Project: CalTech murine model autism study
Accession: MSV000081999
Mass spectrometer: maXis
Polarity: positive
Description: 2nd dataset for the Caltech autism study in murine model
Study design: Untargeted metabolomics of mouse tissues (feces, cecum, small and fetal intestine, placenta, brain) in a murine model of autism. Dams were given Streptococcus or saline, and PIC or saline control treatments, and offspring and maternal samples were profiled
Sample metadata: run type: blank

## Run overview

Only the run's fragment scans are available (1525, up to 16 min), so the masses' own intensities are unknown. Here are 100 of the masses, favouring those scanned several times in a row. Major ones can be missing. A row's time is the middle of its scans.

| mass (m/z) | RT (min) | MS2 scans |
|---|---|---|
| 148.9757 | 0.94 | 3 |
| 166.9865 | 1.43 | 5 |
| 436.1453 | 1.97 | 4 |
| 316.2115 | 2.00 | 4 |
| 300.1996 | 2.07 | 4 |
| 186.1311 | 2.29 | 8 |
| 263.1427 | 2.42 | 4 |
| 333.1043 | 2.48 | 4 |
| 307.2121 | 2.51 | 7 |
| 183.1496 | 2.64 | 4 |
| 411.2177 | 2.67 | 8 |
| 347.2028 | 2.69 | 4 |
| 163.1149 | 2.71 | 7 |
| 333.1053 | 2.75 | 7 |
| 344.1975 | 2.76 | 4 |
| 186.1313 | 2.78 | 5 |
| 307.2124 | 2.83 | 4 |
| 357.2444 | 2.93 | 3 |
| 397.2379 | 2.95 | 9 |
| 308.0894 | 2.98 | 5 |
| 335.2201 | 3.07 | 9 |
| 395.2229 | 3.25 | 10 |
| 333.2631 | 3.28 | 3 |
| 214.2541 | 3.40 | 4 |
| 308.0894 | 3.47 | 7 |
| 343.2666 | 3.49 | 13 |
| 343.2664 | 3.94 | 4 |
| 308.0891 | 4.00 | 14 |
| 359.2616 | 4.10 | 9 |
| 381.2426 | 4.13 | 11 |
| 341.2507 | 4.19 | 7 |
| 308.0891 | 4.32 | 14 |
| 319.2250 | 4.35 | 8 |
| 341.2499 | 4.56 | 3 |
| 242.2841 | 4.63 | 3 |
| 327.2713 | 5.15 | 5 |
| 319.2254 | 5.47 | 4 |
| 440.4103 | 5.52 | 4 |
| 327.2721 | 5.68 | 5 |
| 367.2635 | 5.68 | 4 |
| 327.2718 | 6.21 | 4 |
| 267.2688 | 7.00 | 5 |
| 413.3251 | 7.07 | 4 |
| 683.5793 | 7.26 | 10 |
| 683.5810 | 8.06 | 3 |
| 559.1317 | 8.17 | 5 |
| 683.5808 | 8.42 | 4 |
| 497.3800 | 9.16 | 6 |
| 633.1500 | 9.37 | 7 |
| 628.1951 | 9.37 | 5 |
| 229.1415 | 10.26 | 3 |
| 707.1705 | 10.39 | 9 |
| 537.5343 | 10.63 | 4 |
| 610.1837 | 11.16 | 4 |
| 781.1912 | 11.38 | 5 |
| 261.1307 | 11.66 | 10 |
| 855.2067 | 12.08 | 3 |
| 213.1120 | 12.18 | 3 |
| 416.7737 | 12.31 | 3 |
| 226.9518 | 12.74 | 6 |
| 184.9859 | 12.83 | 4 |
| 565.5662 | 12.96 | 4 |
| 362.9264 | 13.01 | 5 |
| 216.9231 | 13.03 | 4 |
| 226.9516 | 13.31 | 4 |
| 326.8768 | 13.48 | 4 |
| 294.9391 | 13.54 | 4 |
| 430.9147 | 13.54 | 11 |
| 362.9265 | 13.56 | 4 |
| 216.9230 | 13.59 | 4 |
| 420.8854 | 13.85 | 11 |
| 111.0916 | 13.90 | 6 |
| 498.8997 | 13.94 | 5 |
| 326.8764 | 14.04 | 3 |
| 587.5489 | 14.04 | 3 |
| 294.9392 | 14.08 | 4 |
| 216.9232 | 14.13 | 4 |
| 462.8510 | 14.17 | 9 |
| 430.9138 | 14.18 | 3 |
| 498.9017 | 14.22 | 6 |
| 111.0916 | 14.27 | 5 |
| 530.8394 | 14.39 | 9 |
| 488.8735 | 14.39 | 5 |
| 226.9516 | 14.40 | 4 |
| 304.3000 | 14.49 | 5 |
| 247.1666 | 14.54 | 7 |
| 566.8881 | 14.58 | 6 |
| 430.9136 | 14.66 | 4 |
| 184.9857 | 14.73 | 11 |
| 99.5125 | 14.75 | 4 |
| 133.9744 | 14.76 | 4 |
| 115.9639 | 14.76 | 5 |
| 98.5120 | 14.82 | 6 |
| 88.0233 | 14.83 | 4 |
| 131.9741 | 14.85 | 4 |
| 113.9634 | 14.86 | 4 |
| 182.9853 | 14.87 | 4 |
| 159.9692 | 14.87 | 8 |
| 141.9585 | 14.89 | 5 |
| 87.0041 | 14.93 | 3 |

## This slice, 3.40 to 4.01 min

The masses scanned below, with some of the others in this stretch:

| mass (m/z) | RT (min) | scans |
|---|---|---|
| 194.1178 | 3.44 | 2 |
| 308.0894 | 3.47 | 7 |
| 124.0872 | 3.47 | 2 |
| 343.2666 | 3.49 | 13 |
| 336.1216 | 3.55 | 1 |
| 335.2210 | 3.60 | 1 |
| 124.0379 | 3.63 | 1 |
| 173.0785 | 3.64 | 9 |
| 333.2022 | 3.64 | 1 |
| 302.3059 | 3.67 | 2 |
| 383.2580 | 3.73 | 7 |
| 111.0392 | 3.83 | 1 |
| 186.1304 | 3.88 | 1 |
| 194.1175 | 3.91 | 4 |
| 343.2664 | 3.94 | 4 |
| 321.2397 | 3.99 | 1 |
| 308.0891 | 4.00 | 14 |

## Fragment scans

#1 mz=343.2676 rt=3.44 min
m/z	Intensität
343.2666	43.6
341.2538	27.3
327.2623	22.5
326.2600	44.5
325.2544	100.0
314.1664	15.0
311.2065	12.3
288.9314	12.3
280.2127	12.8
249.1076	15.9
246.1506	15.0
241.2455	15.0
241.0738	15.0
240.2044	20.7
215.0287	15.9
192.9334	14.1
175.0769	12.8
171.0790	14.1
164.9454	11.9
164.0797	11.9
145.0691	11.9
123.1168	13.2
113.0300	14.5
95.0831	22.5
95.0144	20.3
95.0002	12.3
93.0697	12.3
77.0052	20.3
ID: Small ions: 123.1168 C9H15+, 93.0697 C7H9+.

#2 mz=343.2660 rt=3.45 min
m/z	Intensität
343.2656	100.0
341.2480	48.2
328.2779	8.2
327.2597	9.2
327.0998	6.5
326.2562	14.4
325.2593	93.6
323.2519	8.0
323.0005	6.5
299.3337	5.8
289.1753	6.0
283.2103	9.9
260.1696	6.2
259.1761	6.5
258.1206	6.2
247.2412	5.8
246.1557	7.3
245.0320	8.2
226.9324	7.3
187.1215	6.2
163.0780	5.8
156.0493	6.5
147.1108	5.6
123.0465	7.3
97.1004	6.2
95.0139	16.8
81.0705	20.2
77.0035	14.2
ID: Ion formula probably C23H35O2+. A better scan would help confirm this.

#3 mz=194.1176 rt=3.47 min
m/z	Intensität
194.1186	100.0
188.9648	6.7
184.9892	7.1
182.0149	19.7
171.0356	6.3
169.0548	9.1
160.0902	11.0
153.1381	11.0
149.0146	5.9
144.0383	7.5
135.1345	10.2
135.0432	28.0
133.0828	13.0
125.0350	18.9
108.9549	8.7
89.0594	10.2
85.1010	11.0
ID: Ion formula probably C11H16NO2+.

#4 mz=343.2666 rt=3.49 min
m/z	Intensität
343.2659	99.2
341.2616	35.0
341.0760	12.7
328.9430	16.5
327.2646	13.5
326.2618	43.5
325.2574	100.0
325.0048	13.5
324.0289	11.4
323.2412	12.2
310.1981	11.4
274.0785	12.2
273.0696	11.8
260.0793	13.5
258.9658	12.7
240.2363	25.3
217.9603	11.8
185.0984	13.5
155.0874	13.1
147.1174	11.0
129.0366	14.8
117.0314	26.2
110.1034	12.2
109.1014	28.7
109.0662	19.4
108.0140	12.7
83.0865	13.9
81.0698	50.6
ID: Losses from the precursor: H2O to 325.2574. Small ions: 147.1174 C11H15+, 109.1014 C8H13+, 83.0865 C6H11+, 81.0698 C6H9+.

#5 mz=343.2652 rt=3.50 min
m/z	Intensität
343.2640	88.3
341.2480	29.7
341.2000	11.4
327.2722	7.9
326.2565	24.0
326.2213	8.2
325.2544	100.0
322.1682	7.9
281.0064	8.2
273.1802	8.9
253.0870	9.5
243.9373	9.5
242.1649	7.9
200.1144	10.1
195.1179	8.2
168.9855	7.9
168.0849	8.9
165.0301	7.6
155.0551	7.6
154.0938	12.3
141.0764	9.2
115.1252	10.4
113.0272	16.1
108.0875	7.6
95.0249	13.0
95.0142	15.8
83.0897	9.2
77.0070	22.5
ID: Ion formula probably C23H35O2+. A better scan would help confirm this.

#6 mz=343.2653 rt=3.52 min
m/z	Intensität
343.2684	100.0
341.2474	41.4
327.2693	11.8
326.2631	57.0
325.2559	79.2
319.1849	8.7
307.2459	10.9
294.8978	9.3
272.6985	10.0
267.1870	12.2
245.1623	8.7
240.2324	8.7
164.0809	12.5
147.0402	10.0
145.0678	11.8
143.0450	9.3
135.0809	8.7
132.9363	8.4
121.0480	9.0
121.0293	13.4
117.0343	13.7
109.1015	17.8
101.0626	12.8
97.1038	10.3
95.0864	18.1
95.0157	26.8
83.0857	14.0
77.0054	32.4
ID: Losses from the precursor: H2O to 325.2559. Small ions: 135.0809 C9H11O+, 109.1015 C8H13+, 95.0864 C7H11+, 83.0857 C6H11+. Ranked ion formulas (unconfirmed): C20H39O2S+, score 0.13.

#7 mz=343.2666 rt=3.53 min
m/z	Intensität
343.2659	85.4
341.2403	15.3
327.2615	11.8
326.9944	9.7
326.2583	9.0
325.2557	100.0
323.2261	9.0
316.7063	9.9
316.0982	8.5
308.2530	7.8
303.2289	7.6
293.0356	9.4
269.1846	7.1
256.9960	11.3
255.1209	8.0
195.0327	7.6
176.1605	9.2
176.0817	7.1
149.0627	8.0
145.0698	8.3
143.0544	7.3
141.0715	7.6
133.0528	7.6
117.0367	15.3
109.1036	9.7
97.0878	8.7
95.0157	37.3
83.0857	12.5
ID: Losses from the precursor: H2O to 325.2557. Small ions: 83.0857 C6H11+. Ranked ion formulas (unconfirmed): C20H39O2S+, score 0.10.

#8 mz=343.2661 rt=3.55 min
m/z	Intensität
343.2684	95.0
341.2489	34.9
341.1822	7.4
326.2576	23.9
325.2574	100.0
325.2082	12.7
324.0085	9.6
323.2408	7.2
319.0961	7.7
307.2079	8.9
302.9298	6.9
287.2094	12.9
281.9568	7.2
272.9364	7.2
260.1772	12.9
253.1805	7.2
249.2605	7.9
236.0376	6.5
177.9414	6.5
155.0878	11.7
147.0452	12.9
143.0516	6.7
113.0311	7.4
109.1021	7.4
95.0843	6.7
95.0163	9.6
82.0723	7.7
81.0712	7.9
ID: Small ions: 109.1021 C8H13+. Ranked ion formulas (unconfirmed): C20H39O2S+, score 0.11.

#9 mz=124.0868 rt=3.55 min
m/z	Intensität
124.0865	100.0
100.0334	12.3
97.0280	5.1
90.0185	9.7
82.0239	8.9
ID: Ion formula probably C6H10N3+.

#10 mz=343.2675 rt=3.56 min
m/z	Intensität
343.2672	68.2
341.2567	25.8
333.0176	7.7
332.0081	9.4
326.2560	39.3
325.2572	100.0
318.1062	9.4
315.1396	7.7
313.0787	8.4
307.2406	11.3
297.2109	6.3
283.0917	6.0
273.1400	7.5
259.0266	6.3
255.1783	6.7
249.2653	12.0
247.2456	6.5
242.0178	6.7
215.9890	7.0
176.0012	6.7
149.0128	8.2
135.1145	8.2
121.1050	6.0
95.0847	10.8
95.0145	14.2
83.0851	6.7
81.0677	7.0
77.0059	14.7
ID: Losses from the precursor: H2O to 325.2572. Small ions: 83.0851 C6H11+.

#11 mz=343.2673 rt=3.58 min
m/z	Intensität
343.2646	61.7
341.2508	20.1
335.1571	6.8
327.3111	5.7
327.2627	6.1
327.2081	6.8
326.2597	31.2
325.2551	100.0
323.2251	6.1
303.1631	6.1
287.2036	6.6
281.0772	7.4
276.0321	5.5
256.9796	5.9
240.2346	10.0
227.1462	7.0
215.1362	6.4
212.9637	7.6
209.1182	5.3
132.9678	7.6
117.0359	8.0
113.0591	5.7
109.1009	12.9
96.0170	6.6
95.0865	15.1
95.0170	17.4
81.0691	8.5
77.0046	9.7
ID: Losses from the precursor: H2O to 325.2551. Small ions: 109.1009 C8H13+, 95.0865 C7H11+.

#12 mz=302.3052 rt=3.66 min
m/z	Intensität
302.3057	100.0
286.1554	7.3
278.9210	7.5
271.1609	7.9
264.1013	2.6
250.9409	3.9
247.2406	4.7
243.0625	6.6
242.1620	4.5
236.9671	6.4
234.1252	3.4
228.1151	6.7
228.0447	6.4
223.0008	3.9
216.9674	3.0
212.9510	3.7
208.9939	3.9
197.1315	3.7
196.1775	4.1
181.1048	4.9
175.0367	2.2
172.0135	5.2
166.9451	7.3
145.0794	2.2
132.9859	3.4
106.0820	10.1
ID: Ion formula probably C18H40NO2+.

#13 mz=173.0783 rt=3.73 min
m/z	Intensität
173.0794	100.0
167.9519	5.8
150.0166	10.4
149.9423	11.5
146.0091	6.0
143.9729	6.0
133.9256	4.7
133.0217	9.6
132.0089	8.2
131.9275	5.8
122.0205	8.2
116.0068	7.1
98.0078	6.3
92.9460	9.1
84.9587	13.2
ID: Ion formula probably C6H14NaO4+. This spectrum alone may not be enough to confirm it.

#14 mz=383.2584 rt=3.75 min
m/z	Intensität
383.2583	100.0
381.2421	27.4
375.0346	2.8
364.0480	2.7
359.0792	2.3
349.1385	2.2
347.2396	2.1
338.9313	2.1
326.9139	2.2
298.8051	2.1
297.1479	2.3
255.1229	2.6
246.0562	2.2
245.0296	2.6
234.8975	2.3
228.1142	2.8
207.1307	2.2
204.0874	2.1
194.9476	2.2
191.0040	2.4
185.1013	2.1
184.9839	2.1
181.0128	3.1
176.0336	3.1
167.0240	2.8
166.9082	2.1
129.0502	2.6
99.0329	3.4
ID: Ion formula probably C25H35O3+.

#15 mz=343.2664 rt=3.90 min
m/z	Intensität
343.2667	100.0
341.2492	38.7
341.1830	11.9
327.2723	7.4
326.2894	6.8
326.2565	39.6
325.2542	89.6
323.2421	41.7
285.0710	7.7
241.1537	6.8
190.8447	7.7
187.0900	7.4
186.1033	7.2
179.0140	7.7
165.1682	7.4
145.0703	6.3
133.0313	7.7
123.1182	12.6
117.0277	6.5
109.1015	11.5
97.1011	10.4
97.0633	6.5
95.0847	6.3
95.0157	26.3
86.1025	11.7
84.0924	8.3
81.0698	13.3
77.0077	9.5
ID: Losses from the precursor: H2O to 325.2542. Small ions: 109.1015 C8H13+, 97.1011 C7H13+, 81.0698 C6H9+.

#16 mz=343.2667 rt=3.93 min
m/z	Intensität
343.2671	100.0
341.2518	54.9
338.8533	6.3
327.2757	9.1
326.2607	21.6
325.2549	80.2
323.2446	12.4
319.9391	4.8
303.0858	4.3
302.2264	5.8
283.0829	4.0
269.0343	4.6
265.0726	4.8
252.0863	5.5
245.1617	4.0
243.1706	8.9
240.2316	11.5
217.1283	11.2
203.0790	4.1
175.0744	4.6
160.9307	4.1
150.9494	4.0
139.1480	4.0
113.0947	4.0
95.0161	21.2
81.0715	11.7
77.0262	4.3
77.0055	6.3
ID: Losses from the precursor: H2O to 325.2549. Ranked ion formulas (unconfirmed): C20H39O2S+, score 0.13.

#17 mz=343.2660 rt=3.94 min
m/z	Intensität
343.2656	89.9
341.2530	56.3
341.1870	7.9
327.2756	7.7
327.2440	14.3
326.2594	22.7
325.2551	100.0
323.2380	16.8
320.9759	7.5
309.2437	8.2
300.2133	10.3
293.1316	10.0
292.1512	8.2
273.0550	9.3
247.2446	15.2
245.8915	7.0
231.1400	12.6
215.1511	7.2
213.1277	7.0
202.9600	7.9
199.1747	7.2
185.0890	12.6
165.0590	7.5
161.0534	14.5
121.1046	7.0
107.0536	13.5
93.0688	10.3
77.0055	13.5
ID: Losses from the precursor: H2O to 325.2551. Ranked ion formulas (unconfirmed): C20H39O2S+, score 0.10.

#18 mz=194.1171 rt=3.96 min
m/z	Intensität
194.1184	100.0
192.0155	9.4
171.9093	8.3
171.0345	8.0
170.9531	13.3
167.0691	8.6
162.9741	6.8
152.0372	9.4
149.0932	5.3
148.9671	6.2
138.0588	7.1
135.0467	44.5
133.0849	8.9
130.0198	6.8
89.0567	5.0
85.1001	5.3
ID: Ion formula probably C11H16NO2+. A better scan would help confirm this.

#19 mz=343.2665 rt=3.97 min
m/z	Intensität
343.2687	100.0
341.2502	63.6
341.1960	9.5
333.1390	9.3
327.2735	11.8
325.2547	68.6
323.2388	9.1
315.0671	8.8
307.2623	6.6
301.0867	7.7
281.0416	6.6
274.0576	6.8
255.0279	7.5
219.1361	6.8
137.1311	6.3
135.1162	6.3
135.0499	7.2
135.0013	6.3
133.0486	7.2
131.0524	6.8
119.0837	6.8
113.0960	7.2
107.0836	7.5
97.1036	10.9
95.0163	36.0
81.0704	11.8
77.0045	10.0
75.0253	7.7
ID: Losses from the precursor: H2O to 325.2547. Small ions: 81.0704 C6H9+. Ranked ion formulas (unconfirmed): C20H39O2S+, score 0.12.

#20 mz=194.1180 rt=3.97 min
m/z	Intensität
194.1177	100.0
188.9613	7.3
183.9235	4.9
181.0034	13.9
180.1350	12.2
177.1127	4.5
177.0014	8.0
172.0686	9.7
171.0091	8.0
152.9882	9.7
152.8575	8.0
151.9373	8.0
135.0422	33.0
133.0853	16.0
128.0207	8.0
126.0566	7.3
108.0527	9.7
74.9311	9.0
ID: Ion formula probably C11H16NO2+. A better scan would help confirm this.

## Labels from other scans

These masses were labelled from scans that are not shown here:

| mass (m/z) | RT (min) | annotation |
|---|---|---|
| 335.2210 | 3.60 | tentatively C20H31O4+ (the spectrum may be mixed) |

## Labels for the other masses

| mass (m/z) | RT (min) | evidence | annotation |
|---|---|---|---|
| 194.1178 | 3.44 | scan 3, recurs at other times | tentatively C11H16NO2+ (perhaps background, or a peak's tail) |
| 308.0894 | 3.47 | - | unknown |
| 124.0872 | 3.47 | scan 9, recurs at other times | tentatively C6H10N3+ (perhaps background, or a peak's tail) |
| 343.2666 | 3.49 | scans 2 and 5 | tentatively C23H35O2+ |
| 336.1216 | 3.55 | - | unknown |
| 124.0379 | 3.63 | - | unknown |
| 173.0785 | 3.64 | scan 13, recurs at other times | tentatively C6H14NaO4+ (perhaps background, or a peak's tail) |
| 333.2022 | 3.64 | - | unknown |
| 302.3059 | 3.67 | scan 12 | tentatively C18H40NO2+ |
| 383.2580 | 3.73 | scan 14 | tentatively C25H35O3+ |
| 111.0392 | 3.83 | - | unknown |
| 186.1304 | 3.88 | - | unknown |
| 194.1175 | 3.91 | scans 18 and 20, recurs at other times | tentatively C11H16NO2+ (perhaps background, or a peak's tail) |
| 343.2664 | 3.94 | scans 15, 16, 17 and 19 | unknown |
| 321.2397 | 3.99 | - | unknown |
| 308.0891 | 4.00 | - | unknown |